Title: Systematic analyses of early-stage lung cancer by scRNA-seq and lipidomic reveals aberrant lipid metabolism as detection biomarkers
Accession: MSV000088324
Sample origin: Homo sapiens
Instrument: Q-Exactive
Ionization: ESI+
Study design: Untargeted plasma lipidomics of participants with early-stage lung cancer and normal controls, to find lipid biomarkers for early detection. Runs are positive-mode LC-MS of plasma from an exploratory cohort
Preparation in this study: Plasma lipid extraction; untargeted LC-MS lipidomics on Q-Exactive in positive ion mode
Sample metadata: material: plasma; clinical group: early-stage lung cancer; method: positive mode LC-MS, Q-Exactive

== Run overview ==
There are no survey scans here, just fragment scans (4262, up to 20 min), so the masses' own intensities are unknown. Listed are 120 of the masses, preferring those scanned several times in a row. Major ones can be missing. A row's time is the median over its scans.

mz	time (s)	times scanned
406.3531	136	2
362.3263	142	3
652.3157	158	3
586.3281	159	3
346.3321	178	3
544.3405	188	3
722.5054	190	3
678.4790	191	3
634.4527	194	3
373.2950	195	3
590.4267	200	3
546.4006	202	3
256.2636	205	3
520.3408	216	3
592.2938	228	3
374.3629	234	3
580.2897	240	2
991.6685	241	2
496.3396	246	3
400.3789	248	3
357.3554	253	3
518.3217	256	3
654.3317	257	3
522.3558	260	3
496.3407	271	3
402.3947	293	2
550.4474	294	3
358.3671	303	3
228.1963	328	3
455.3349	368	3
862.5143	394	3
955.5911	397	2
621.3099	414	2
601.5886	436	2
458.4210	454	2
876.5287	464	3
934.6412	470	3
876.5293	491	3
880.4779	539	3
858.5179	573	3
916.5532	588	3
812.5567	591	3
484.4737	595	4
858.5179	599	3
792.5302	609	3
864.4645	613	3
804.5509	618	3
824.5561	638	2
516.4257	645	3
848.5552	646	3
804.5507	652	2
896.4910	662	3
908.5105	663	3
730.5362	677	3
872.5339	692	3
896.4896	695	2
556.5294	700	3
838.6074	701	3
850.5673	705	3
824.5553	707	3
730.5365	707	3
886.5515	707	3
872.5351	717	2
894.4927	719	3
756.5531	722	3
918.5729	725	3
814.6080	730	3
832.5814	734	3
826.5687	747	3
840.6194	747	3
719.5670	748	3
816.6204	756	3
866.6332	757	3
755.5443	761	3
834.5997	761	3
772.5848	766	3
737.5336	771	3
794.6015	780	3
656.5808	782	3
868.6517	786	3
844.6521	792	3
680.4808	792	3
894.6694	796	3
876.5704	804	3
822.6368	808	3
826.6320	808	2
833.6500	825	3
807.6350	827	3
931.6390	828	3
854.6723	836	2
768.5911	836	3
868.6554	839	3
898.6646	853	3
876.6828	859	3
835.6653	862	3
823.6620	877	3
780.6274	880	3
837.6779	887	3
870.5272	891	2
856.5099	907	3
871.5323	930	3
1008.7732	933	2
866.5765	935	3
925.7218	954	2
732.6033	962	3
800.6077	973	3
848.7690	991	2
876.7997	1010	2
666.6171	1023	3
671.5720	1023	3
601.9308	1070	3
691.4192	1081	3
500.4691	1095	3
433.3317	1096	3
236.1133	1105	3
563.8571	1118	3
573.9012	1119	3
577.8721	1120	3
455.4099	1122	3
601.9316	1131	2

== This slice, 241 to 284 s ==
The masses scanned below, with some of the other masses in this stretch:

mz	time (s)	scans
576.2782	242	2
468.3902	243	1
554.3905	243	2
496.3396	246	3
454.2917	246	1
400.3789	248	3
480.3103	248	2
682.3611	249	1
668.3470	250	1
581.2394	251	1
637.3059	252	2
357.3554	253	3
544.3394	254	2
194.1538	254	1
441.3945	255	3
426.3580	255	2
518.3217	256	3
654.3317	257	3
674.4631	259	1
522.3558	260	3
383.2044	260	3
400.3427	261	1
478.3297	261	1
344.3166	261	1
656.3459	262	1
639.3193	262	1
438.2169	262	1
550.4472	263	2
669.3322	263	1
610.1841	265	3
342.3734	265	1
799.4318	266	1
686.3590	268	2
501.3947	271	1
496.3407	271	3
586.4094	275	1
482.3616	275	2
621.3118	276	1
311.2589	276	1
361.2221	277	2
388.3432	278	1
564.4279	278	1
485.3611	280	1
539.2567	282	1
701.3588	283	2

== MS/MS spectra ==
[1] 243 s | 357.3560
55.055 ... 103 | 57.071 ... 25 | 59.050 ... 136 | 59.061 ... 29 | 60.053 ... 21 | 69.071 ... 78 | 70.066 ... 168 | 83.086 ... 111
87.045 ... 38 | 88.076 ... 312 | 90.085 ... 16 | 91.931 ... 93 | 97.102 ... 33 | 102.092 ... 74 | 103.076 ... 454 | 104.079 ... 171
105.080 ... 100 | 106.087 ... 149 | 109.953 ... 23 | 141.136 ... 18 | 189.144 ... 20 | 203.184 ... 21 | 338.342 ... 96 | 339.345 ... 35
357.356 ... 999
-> Small ions: 106.087 C4H12NO2+, 97.102 C7H13+, 88.076 C4H10NO+, 87.045 C4H7O2+, 83.086 C6H11+, 70.066 C4H8N+, 69.071 C5H9+, 59.061 C2H7N2+, 59.050 C3H7O+, 57.071 C4H9+, 55.055 C4H7+.

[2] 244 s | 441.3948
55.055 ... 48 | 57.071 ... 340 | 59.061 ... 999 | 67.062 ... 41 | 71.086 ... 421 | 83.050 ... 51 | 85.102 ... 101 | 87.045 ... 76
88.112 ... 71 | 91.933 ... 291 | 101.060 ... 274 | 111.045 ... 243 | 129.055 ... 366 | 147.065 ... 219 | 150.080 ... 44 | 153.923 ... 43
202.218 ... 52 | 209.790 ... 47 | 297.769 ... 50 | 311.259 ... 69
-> C27H53O4+; most likely C27H52O4 as [M+H]+. No structure assigned.
Peak assignments:
  55.055 = C4H7+
  57.071 = C4H9+
  71.086 = C5H11+
  83.050 = C5H7O+
  85.102 = C6H13+
  87.045 = C4H7O2+
  101.060 = C5H9O2+
  111.045 = C6H7O2+
  129.055 = C6H9O3+
  147.065 = C6H11O4+
  311.259 = C19H35O3+
Structure candidates for C27H52O4 [M+H]+, most likely first:
  CCCCCCCCCCCCCOC(=O)CCCCC(=O)OCCCCCCCC (in silico) (14%)
  none of these (86%)

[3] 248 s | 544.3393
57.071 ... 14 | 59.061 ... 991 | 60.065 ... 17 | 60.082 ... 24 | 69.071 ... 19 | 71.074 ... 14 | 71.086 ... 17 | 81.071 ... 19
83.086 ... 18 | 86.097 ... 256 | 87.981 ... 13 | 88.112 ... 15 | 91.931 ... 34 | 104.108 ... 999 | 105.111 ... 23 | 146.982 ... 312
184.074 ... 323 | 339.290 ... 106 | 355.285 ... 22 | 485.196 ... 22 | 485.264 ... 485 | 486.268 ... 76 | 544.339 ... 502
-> C26H52NNaO7P+; most likely C26H52NO7P as [M+Na]+. No structure assigned.
Peak assignments:
  86.097 = C5H12N+
  104.108 = C5H14NO+
  146.982 = C2H5NaO4P+
  485.264 = C23H43NaO7P+ loss of C3H9N
  544.339 = C26H52NNaO7P+ precursor

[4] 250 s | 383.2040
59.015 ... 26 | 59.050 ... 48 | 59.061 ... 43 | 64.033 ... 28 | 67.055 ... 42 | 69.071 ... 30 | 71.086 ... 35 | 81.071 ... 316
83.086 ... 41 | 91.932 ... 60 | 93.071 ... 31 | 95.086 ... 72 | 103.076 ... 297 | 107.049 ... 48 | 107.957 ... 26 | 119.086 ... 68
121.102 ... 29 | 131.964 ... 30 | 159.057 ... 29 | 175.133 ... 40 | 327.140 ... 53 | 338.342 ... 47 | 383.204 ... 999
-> [M+Na]+ of C18H32O7, probably Tributyl citrate, CCCCOC(=O)CC(O)(CC(=O)OCCCC)C(=O)OCCCC. This scan alone may not settle the call.
Peak assignments:
  59.050 = C3H7O+
  67.055 = C5H7+
  69.071 = C5H9+
  71.086 = C5H11+
  81.071 = C6H9+
  83.086 = C6H11+
  93.071 = C7H9+
  95.086 = C7H11+
  103.076 = C5H11O2+ from *C(=O)OCCCC
  107.049 = C7H7O+
  119.086 = C9H11+
  121.102 = C9H13+
  175.133 = C9H19O3+
  383.204 = C18H32NaO7+ precursor
Structure candidates for C18H32O7 [M+Na]+, most likely first:
  Tributyl citrate, CCCCOC(=O)CC(O)(CC(=O)OCCCC)C(=O)OCCCC (72%)
  none of these (28%)

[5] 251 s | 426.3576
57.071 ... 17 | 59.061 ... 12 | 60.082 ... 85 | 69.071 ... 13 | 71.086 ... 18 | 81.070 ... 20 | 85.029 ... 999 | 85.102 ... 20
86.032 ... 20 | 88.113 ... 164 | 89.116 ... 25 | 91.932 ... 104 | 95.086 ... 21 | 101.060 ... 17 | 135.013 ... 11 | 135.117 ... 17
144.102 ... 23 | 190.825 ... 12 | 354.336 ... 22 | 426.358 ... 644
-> Level 3: C25H47NO4 | [M+H]+ | CAR 18:1 or isomer.
Peak assignments:
  57.071 = C4H9+
  60.082 = C3H10N+
  69.071 = C5H9+
  71.086 = C5H11+
  81.070 = C6H9+
  85.029 = C4H5O2+
  95.086 = C7H11+
  144.102 = C7H14NO2+
  426.358 = C25H48NO4+ precursor

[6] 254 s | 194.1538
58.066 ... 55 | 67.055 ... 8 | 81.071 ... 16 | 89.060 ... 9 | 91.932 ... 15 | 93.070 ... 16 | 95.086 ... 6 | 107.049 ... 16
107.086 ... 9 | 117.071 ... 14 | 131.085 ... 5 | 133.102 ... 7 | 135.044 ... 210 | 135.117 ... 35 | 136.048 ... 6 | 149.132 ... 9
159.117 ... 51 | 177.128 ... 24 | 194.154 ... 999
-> C12H20NO+; most likely C12H19NO as [M+H]+. No structure assigned.

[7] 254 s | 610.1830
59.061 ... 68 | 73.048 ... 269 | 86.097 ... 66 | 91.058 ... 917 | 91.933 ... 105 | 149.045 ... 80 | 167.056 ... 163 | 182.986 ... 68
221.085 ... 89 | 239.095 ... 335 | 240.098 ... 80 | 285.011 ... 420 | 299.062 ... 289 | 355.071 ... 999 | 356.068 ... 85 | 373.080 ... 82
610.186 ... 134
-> Reads as siloxane background ion.

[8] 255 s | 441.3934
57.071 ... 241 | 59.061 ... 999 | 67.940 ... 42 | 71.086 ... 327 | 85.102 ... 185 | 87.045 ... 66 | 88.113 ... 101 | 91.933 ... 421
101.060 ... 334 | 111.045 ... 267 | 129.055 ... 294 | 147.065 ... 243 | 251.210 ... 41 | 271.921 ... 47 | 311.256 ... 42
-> C27H53O4+; most likely C27H52O4 as [M+H]+. No structure assigned.
Peak assignments:
  57.071 = C4H9+
  71.086 = C5H11+
  85.102 = C6H13+
  87.045 = C4H7O2+
  101.060 = C5H9O2+
  111.045 = C6H7O2+
  129.055 = C6H9O3+
  147.065 = C6H11O4+
Structure candidates for C27H52O4 [M+H]+, most likely first:
  CCCCCCCCCCCCCOC(=O)CCCCC(=O)OCCCCCCCC (in silico) (14%)
  none of these (86%)

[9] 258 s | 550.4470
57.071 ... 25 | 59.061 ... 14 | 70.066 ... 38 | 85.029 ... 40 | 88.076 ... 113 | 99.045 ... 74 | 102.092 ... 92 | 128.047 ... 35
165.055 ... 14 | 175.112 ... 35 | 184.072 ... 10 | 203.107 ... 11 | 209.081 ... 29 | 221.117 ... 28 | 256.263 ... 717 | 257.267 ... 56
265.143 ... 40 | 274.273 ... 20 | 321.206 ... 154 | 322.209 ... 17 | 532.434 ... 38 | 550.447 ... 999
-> Best formula C33H59NO5 as [M+H]+; not identified further.
Peak assignments:
  70.066 = C4H8N+
  85.029 = C4H5O2+
  88.076 = C4H10NO+
  99.045 = C5H7O2+
  102.092 = C5H12NO+
  175.112 = C12H15O+
  209.081 = C11H13O4+
  256.263 = C16H34NO+
  265.143 = C15H21O4+
  321.206 = C19H29O4+
  532.434 = C33H58NO4+ loss of H2O
  550.447 = C33H60NO5+ precursor

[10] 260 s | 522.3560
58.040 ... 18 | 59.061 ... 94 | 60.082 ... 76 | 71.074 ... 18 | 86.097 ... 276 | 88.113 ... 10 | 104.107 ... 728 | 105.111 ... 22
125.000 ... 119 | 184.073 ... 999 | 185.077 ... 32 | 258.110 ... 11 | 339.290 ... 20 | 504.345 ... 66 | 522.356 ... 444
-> Fragments are those of a lysophosphatidylcholine. Mass fits LPC 18:1, C26H52NO7P, as [M+H]+.
Peak assignments:
  60.082 = C3H10N+
  86.097 = C5H12N+
  104.107 = C5H14NO+
  125.000 = C2H6O4P+
  184.073 = C5H15NO4P+
  504.345 = C26H51NO6P+ loss of H2O
  522.356 = C26H53NO7P+ precursor

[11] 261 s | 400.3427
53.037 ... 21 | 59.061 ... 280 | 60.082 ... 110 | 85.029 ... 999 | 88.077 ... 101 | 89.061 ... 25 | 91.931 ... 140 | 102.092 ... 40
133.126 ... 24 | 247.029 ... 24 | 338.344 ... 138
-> The ion is C23H46NO4+. Likely class: Fatty Acyls.
Peak assignments:
  60.082 = C3H10N+
  85.029 = C4H5O2+
  88.077 = C4H10NO+
  102.092 = C5H12NO+
  338.344 = C22H44NO+ loss of CH2O3

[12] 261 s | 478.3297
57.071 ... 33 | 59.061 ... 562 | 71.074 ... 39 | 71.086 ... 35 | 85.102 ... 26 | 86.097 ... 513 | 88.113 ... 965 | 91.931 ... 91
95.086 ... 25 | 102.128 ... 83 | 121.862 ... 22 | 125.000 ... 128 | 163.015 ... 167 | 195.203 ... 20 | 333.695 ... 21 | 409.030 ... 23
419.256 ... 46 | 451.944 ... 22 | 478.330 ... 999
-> Lipid LPC 16:0 (C24H50NO7P, [M+H-H2O]+); chains and positions are not fixed.
Peak assignments:
  86.097 = C5H12N+
  88.113 = C5H14N+
  102.128 = C6H16N+
  125.000 = C2H6O4P+
  163.015 = C5H8O4P+
  419.256 = C21H40O6P+ loss of C3H9N
  478.330 = C24H49NO6P+ precursor

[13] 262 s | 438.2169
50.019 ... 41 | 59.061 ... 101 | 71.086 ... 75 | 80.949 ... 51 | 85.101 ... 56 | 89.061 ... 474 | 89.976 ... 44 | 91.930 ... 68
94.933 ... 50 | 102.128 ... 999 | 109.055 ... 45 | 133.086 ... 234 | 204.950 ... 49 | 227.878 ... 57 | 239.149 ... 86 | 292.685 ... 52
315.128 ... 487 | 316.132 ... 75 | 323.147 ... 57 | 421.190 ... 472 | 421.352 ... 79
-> The ion is C21H38Cl2NO4+. Likely class: Benzene and substituted derivatives.
Peak assignments:
  71.086 = C5H11+
  85.101 = C6H13+
  421.190 = C21H35Cl2O4+ loss of NH3

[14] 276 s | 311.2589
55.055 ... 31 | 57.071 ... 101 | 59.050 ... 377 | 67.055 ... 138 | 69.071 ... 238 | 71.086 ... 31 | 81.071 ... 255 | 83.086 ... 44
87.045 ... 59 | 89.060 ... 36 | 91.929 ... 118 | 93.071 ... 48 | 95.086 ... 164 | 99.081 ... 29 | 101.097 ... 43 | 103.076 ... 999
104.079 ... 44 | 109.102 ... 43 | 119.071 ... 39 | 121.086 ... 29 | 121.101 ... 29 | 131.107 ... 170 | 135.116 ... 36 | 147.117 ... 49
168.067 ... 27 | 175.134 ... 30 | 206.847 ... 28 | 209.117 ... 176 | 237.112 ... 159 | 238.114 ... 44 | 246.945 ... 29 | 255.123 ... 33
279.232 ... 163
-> The ion is C19H35O3+.
Peak assignments:
  57.071 = C4H9+
  59.050 = C3H7O+
  67.055 = C5H7+
  69.071 = C5H9+
  81.071 = C6H9+
  83.086 = C6H11+
  87.045 = C4H7O2+
  93.071 = C7H9+
  95.086 = C7H11+
  101.097 = C6H13O+
  103.076 = C5H11O2+
  109.102 = C8H13+
  131.107 = C7H15O2+
  147.117 = C11H15+
  279.232 = C18H31O2+ loss of CH4O

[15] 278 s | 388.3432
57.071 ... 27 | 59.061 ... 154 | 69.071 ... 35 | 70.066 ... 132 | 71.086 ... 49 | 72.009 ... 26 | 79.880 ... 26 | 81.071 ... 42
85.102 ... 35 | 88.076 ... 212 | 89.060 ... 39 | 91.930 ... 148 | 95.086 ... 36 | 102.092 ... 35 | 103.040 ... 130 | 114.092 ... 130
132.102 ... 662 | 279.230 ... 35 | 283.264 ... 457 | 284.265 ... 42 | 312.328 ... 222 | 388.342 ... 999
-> Tentatively 2-[bis(2-hydroxyethyl)amino]ethyl hexadecanoate, CCCCCCCCCCCCCCCC(=O)OCCN(CCO)CCO or a related isomer (C22H45NO4, [M+H]+).
Peak assignments:
  57.071 = C4H9+
  69.071 = C5H9+
  70.066 = C4H8N+
  71.086 = C5H11+
  81.071 = C6H9+
  85.102 = C6H13+
  88.076 = C4H10NO+
  95.086 = C7H11+
  102.092 = C5H12NO+
  103.040 = C4H7O3+
  114.092 = C6H12NO+
  132.102 = C6H14NO2+
  283.264 = C18H35O2+
  312.328 = C20H42NO+ loss of C2H4O3
  388.342 = C22H46NO4+ precursor

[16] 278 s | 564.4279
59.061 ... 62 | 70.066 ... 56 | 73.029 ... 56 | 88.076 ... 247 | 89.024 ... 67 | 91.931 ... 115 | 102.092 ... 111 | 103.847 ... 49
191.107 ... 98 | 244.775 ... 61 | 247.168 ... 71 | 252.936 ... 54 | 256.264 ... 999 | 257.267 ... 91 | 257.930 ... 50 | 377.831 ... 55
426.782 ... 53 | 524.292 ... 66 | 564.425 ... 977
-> Ranked ion formulas (unconfirmed): C33H58NO6+ 0.20. Small ions: 89.024 C3H5O3+, 88.076 C4H10NO+, 73.029 C3H5O2+, 70.066 C4H8N+, 59.061 C2H7N2+.

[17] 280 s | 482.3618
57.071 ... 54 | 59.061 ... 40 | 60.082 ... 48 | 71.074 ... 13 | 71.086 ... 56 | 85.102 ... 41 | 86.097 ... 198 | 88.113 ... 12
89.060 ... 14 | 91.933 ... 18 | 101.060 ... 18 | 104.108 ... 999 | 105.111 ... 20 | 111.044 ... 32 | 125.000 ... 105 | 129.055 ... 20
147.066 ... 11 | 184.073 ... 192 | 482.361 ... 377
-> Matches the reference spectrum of LPC O-16:0: C24H52NO6P, ion [M+H]+.
Peak assignments:
  57.071 = C4H9+
  60.082 = C3H10N+
  71.086 = C5H11+
  85.102 = C6H13+
  86.097 = C5H12N+
  104.108 = C5H14NO+
  125.000 = C2H6O4P+
  184.073 = C5H15NO4P+
  482.361 = C24H53NO6P+ precursor

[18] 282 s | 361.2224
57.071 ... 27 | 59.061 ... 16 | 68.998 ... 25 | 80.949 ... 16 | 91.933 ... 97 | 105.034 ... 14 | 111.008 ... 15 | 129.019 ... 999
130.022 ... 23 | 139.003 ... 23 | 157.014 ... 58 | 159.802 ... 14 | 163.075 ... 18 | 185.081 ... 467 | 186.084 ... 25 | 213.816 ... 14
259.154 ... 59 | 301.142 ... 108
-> C18H32O7, seen as [M+H]+. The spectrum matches Tributyl citrate, CCCCOC(=O)CC(O)(CC(=O)OCCCC)C(=O)OCCCC (MSI level 2).
Peak assignments:
  57.071 = C4H9+ from *CCCC
  68.998 = C3HO2+
  111.008 = C5H3O3+
  129.019 = C5H5O4+
  157.014 = C6H5O5+
  185.081 = C9H13O4+

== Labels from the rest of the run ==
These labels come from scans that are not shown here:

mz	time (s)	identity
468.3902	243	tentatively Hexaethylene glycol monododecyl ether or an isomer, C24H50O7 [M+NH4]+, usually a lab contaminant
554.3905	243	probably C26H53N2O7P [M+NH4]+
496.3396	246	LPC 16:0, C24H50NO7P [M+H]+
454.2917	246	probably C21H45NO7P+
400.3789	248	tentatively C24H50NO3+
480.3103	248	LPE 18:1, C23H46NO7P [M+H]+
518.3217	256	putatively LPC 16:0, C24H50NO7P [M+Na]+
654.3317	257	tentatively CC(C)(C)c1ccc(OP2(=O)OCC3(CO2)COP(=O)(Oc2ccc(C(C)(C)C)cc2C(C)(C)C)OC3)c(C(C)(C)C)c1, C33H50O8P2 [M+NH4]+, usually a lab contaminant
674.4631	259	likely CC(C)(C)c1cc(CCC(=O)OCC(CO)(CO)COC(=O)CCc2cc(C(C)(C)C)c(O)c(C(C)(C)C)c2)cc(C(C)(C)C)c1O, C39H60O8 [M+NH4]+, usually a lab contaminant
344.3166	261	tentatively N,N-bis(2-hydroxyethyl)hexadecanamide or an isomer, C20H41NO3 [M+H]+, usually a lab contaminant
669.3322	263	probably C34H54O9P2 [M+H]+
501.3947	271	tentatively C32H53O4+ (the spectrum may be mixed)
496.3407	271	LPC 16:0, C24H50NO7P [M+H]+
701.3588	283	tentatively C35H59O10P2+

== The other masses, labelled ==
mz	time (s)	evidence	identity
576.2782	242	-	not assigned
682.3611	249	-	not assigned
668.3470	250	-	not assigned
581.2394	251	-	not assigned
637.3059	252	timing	probably [M+H]+ of the molecule that gives 654.3317 (C33H50O8P2), usually a lab contaminant
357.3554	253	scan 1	not assigned
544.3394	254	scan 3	probably C26H52NO7P [M+Na]+
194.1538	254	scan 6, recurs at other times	probably C12H19NO [M+H]+ (perhaps background, or a peak's tail)
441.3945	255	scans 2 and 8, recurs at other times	probably C27H52O4 [M+H]+ (perhaps background, or a peak's tail)
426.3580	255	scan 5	tentatively CAR 18:1 or an isomer, C25H47NO4 [M+H]+
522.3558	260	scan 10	LPC 18:1, C26H52NO7P [M+H]+
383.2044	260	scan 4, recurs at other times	likely Tributyl citrate, C18H32O7 [M+Na]+, usually a lab contaminant (perhaps background, or a peak's tail)
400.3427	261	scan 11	C23H46NO4+
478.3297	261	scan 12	LPC 16:0, C24H50NO7P [M+H-H2O]+
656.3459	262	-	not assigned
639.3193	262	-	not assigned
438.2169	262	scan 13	C21H38Cl2NO4+
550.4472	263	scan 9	probably C33H59NO5 [M+H]+
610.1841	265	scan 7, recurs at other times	probably a siloxane background ion (perhaps background, or a peak's tail)
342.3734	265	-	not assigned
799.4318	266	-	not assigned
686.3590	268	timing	probably [M+NH4]+ of the molecule that gives 669.3322 (C34H54O9P2)
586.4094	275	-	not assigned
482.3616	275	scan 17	putatively LPC O-16:0, C24H52NO6P [M+H]+
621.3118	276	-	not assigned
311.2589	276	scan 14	C19H35O3+
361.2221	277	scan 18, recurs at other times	putatively Tributyl citrate, C18H32O7 [M+H]+, usually a lab contaminant (perhaps background, or a peak's tail)
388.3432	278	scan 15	tentatively 2-[bis(2-hydroxyethyl)amino]ethyl hexadecanoate or an isomer, C22H45NO4 [M+H]+, usually a lab contaminant
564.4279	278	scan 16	not assigned
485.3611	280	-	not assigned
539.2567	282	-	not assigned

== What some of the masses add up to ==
- At 257 s, 2 masses probably come from one molecule, tentatively CC(C)(C)c1ccc(OP2(=O)OCC3(CO2)COP(=O)(Oc2ccc(C(C)(C)C)cc2C(C)(C)C)OC3)c(C(C)(C)C)c1 (C33H50O8P2), usually a lab contaminant: 654.3317 [M+NH4]+ and 637.3059 [M+H]+.
- At 263 s, 2 masses probably come from one molecule, C34H54O9P2: 669.3322 [M+H]+ and 686.3590 [M+NH4]+.